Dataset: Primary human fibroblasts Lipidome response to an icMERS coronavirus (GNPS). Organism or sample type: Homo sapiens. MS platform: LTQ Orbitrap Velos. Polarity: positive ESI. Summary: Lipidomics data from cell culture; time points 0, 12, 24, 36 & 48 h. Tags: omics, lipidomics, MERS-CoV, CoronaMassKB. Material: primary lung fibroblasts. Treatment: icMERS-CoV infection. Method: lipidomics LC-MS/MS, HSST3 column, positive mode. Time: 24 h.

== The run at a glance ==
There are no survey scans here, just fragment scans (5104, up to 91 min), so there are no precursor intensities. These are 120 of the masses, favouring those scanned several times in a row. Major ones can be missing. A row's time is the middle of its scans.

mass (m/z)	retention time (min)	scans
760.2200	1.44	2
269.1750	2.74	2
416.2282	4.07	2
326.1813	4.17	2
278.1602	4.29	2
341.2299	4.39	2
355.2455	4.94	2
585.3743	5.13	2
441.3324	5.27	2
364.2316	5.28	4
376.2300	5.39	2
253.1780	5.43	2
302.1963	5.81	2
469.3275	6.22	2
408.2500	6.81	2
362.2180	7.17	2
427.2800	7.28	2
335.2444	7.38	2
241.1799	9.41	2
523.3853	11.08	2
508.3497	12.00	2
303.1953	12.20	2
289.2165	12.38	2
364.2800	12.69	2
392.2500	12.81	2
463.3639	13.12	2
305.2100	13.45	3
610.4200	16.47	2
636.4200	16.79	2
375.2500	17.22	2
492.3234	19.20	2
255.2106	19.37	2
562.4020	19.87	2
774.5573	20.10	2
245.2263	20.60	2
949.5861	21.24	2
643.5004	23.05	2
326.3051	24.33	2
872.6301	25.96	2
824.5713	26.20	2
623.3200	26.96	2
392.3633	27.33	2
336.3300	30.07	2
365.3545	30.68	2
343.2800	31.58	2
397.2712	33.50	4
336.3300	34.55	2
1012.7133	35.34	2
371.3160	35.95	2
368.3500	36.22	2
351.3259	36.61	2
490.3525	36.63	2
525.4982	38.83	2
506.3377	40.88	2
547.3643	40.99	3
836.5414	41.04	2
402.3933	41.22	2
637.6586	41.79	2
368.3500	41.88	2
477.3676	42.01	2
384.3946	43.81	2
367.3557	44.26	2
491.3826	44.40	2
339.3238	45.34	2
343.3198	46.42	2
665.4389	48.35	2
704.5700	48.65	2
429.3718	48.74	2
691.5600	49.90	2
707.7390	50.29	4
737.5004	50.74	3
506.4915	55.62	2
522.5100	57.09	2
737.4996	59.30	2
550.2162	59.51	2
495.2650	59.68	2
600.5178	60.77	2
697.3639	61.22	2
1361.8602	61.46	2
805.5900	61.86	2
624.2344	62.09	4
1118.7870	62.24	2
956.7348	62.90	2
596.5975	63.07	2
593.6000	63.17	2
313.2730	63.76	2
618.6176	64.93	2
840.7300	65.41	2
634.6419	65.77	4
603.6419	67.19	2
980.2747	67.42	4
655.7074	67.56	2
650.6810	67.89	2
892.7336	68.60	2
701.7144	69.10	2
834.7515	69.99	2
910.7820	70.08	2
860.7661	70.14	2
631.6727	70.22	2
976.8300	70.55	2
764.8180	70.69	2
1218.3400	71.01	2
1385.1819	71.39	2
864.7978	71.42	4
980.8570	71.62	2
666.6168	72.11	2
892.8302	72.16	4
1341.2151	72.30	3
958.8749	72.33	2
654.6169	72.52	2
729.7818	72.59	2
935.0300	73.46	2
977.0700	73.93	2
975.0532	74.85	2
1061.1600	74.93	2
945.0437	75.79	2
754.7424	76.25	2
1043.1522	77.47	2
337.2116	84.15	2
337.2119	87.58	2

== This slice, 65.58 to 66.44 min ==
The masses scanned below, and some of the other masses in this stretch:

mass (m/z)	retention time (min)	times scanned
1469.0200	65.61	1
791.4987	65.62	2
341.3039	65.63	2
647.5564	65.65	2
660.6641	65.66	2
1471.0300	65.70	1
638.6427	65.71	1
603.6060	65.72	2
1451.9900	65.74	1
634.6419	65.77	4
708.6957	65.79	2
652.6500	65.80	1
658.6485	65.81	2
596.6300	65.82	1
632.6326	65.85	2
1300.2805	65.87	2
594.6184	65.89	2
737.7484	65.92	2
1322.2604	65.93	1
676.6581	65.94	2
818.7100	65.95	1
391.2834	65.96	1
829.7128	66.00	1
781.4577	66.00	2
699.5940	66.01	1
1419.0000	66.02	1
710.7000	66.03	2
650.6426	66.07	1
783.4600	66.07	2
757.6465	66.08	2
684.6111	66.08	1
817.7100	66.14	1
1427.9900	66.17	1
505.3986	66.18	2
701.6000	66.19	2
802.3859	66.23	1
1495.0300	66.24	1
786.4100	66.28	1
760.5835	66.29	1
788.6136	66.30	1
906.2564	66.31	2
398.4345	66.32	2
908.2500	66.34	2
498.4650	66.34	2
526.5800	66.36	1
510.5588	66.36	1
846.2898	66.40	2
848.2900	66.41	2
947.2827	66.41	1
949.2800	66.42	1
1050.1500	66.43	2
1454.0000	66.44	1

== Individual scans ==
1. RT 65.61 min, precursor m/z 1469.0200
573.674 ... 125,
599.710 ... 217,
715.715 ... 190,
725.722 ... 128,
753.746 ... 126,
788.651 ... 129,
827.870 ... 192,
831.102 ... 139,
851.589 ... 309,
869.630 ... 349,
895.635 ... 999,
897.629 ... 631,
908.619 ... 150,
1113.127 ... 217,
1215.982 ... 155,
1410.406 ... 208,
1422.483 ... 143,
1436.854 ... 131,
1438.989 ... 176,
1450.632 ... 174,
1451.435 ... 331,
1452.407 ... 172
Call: Best ion formula, uncertain: C81H148NO17P2+. Some main peaks are unassigned, so the spectrum may be mixed.

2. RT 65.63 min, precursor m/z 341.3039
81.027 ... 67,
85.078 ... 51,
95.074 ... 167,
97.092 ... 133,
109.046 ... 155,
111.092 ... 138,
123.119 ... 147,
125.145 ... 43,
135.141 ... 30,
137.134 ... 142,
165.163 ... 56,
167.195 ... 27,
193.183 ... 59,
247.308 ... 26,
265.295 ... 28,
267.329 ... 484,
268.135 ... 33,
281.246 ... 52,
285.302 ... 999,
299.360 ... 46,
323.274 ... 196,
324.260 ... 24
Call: Ion formula C21H41O3+; adduct and structure open. A better scan would help confirm this.

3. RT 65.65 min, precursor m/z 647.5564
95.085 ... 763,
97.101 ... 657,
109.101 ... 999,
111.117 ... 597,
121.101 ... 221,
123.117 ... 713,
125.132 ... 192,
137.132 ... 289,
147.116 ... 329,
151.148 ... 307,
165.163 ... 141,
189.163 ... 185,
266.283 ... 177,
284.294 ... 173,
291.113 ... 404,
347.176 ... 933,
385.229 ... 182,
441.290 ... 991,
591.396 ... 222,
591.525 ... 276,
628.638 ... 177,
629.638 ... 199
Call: Best ion formula, uncertain: C39H76NaO5+.
Assigned peaks: 95.085 = C7H11+ | 97.101 = C7H13+ | 109.101 = C8H13+ | 111.117 = C8H15+ | 121.101 = C9H13+ | 123.117 = C9H15+ | 125.132 = C9H17+ | 137.132 = C10H17+ | 147.116 = C11H15+ | 151.148 = C11H19+ | 165.163 = C12H21+ | 189.163 = C14H21+

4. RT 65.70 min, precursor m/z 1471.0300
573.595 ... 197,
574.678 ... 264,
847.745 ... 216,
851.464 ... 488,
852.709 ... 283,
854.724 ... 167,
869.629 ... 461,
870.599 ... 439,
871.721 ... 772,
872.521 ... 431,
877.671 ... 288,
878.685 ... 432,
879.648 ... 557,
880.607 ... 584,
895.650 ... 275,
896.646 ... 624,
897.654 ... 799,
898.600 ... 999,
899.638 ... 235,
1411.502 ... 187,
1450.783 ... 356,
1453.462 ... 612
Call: Best ion formula, uncertain: C81H150NO17P2+. A better scan would help confirm this. Some main peaks are unassigned, so the spectrum may be mixed.

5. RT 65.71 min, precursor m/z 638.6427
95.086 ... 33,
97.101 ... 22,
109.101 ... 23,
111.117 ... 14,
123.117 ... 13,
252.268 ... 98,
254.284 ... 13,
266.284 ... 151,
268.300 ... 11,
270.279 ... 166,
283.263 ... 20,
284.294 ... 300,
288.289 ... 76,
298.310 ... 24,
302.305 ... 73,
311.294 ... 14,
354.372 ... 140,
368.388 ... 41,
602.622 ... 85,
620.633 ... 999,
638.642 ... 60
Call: A weak lead: Cer 41:0;O2, C41H83NO3, [M+H]+. (p = 0.54).
Assigned peaks: 252.268 = C17H34N+ | 266.284 = C18H36N+ | 270.279 = C17H36NO+ | 284.294 = C18H38NO+ | 288.289 = C17H38NO2+ | 302.305 = C18H40NO2+ | 354.372 = C23H48NO+ | 368.388 = C24H50NO+ | 602.622 = C41H80NO+ | 620.633 = C41H82NO2+ | 638.642 = precursor

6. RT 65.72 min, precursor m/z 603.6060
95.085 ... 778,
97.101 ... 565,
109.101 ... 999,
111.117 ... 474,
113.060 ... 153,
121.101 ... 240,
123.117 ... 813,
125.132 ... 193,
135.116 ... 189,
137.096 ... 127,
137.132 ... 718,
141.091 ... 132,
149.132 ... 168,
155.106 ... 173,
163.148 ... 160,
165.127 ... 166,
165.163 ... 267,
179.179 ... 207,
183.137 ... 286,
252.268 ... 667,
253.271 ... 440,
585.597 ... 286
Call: Precursor loses H2O to 585.597. Ranked ion formulas (unconfirmed): C41H79O2+, score 0.87. If C41H79O2+: peaks explained: 585.597 C41H77O+, 183.137 C11H19O2+, 179.179 C13H23+, 165.163 C12H21+, 165.127 C11H17O+, 163.148 C12H19+, 155.106 C9H15O2+, 149.132 C11H17+, 141.091 C8H13O2+, 137.132 C10H17+, 137.096 C9H13O+, 135.116 C10H15+, 125.132 C9H17+, 123.117 C9H15+, 121.101 C9H13+, 113.060 C6H9O2+, 111.117 C8H15+, 109.101 C8H13+, 97.101 C7H13+, 95.085 C7H11+.

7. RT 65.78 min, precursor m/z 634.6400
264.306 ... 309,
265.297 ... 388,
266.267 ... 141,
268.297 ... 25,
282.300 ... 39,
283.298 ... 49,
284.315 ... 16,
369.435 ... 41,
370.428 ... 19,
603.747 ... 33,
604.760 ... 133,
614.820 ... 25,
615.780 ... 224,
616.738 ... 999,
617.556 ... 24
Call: Reads as inorganic or metal-containing ion. A better scan would help confirm this. (p = 0.78)

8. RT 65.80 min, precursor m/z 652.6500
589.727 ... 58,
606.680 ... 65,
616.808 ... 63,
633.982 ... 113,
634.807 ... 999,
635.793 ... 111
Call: Reads as inorganic or metal-containing ion. A better scan would help confirm this. (p = 0.66)

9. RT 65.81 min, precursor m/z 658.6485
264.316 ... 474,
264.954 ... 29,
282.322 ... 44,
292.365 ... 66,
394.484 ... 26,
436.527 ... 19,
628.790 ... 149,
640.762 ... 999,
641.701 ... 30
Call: Ion formula C44H84NO2+; adduct and structure open. A better scan would help confirm this. Some main peaks are unassigned, so the spectrum may be mixed.

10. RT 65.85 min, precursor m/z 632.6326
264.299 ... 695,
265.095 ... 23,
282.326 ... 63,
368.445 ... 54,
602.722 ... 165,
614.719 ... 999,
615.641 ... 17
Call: Best ion formula, uncertain: C42H82NO2+. A better scan would help confirm this. Some main peaks are unassigned, so the spectrum may be mixed.

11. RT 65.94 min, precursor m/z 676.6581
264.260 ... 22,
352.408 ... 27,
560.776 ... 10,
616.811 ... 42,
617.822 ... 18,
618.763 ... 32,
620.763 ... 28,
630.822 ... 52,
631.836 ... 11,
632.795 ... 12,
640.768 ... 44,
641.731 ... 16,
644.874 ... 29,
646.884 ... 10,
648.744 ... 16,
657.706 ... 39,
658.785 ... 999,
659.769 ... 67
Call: Ion formula C44H86NO3+; adduct and structure open. A better scan would help confirm this.

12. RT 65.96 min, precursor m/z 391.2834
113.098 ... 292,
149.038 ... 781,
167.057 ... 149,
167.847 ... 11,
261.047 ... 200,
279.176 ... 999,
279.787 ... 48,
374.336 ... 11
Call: Best ion formula, uncertain: C24H39O4+. A better scan would help confirm this. Some main peaks are unassigned, so the spectrum may be mixed.

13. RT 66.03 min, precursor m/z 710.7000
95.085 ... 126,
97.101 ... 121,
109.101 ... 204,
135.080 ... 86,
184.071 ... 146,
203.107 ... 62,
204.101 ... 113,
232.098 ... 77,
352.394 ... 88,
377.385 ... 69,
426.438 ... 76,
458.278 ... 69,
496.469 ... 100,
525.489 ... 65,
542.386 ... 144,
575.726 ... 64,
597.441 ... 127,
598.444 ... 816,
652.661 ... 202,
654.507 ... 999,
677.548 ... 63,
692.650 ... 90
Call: By mass alone: 109.101 C8H13+, 97.101 C7H13+, 95.085 C7H11+.

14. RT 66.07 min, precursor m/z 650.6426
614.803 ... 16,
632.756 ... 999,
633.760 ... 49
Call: Best ion formula, uncertain: C42H84NO3+. Some main peaks are unassigned, so the spectrum may be mixed.

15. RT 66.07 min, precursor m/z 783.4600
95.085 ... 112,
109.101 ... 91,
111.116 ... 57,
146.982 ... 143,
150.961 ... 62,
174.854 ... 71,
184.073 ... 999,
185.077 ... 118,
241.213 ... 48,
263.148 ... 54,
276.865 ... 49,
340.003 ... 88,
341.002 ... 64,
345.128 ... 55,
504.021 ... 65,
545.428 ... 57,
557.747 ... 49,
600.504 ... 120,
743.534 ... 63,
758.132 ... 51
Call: By mass alone: 111.116 C8H15+, 109.101 C8H13+, 95.085 C7H11+.

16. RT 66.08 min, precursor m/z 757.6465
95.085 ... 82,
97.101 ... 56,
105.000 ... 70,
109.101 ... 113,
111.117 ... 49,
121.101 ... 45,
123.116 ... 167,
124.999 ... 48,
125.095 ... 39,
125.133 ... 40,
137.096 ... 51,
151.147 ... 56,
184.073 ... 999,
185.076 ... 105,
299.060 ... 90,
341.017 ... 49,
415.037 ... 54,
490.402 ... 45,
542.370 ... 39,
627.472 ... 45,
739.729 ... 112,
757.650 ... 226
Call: By mass alone: 123.116 C9H15+, 109.101 C8H13+, 97.101 C7H13+, 95.085 C7H11+.

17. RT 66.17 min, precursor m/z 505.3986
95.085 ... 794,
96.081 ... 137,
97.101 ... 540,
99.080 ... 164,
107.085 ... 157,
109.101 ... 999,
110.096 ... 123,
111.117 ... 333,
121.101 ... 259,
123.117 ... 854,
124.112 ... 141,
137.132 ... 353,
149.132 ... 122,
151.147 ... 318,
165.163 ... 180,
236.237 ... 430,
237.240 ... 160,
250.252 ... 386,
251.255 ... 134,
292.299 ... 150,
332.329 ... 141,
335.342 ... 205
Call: By mass alone: 165.163 C12H21+, 151.147 C11H19+, 149.132 C11H17+, 137.132 C10H17+, 124.112 C8H14N+, 123.117 C9H15+, 121.101 C9H13+, 111.117 C8H15+, 110.096 C7H12N+, 109.101 C8H13+, 107.085 C8H11+, 97.101 C7H13+, 96.081 C6H10N+, 95.085 C7H11+. Ranked ion formulas (unconfirmed): C30H53N2O4+, score 0.45.

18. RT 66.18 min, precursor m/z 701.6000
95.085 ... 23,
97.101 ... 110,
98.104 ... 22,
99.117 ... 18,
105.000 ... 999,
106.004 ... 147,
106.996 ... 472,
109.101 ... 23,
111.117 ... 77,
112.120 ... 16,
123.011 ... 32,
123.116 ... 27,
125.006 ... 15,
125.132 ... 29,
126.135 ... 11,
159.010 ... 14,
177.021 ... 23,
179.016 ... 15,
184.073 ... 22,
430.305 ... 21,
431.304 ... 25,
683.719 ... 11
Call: By mass alone: 111.117 C8H15+, 97.101 C7H13+.

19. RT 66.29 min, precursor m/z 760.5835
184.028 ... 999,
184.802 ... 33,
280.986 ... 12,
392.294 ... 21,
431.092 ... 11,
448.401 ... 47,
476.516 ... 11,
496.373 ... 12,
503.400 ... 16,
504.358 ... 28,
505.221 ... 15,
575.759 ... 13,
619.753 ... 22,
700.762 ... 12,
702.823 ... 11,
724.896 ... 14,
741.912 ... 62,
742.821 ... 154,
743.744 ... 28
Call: Best ion formula, uncertain: C42H83NO8P+. (p = 0.81).
Assigned peaks: 448.401 = C25H54NO5+

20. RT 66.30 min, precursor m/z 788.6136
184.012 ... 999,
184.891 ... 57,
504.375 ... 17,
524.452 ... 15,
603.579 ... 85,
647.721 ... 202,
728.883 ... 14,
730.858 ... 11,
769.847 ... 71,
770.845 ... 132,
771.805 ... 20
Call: Best ion formula, uncertain: C44H87NO8P+. (p = 0.65).
Assigned peaks: 603.579 = C37H80O3P+

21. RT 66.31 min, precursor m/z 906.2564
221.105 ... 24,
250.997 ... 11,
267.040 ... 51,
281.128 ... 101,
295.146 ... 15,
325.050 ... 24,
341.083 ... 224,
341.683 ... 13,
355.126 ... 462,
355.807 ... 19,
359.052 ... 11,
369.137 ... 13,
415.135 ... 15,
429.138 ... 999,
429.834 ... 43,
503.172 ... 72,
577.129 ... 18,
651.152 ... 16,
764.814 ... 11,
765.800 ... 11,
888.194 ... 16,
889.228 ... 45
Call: Reads as siloxane background ion. A better scan would help confirm this. (p = 0.93)

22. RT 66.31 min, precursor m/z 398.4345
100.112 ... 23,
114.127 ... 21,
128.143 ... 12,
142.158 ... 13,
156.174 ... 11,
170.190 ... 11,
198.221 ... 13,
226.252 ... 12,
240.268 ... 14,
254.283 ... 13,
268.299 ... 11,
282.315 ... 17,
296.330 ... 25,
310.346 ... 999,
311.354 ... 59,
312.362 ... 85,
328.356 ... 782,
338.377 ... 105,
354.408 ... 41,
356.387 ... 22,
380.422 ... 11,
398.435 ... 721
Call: Best ion formula, uncertain: C26H56NO+. A better scan would help confirm this. (p = 0.76).
Assigned peaks: 310.346 = C21H44N+ | 312.362 = C21H46N+ | 328.356 = C21H46NO+ | 338.377 = C23H48N+ | 354.408 = C24H52N+ | 398.435 = precursor

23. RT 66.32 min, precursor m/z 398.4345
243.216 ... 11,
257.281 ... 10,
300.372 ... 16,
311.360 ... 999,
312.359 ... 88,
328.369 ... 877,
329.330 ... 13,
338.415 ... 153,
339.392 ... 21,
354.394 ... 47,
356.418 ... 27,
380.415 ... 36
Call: Best ion formula, uncertain: C26H56NO+. A better scan would help confirm this.

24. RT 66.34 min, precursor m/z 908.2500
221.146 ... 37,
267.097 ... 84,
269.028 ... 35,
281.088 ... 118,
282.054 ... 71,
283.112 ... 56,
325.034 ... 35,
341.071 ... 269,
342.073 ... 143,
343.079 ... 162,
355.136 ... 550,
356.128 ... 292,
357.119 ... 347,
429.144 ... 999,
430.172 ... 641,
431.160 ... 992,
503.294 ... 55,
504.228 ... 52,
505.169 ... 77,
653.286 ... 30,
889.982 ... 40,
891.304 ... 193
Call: Reads as siloxane background ion. A better scan would help confirm this. (p = 0.93)

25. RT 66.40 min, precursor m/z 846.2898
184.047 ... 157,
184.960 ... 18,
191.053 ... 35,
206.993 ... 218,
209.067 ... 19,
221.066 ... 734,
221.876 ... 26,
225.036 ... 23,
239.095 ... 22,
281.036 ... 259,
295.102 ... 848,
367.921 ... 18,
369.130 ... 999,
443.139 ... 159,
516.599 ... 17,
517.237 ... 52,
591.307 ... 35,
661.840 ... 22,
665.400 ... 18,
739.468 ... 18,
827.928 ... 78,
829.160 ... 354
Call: Reads as siloxane background ion. A better scan would help confirm this. (p = 0.93)

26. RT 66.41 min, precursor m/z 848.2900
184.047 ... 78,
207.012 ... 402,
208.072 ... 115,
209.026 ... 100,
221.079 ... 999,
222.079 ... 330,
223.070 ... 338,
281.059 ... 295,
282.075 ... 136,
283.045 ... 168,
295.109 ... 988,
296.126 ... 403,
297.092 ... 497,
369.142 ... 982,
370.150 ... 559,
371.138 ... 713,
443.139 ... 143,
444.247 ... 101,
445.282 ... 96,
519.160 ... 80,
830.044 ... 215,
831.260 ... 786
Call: Reads as siloxane background ion. A better scan would help confirm this. (p = 0.93)

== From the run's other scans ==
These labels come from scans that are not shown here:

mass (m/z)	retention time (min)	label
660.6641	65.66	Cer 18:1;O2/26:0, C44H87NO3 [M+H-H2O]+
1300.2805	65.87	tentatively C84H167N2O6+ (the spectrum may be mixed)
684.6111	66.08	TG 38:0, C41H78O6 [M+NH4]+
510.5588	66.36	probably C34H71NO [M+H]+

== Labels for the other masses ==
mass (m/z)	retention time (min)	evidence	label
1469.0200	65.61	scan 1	tentatively C81H148NO17P2+ (the spectrum may be mixed)
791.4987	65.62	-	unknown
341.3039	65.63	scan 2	probably C21H41O3+
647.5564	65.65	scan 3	tentatively C39H76NaO5+
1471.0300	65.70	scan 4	tentatively C81H150NO17P2+ (the spectrum may be mixed)
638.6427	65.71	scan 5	tentatively Cer 41:0;O2, C41H83NO3 [M+H]+
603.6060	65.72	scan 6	unknown
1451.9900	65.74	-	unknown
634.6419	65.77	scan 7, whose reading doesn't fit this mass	unknown
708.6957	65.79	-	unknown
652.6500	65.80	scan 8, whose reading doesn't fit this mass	unknown
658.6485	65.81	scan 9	probably C44H84NO2+ (the spectrum may be mixed)
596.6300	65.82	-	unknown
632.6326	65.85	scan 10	tentatively C42H82NO2+ (the spectrum may be mixed)
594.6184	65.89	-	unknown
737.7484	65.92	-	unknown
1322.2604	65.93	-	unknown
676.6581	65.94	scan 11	probably C44H86NO3+
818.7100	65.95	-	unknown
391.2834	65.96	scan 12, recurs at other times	tentatively C24H39O4+ (the spectrum may be mixed) (perhaps background, or a peak's tail)
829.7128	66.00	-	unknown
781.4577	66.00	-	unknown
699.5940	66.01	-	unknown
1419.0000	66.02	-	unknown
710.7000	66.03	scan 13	unknown
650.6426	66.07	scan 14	tentatively C42H84NO3+ (the spectrum may be mixed)
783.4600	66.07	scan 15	unknown
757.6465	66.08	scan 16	unknown
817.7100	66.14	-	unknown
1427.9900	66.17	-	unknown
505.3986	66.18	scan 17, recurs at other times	unknown (perhaps background, or a peak's tail)
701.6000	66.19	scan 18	unknown
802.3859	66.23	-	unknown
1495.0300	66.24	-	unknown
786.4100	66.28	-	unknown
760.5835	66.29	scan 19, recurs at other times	tentatively C42H83NO8P+ (perhaps background, or a peak's tail)
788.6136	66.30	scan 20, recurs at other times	tentatively C44H87NO8P+ (perhaps background, or a peak's tail)
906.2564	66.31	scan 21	probably a siloxane background ion
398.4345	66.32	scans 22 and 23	tentatively C26H56NO+
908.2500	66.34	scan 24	probably a siloxane background ion
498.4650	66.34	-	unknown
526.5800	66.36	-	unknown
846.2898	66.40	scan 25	probably a siloxane background ion
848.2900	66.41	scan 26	probably a siloxane background ion
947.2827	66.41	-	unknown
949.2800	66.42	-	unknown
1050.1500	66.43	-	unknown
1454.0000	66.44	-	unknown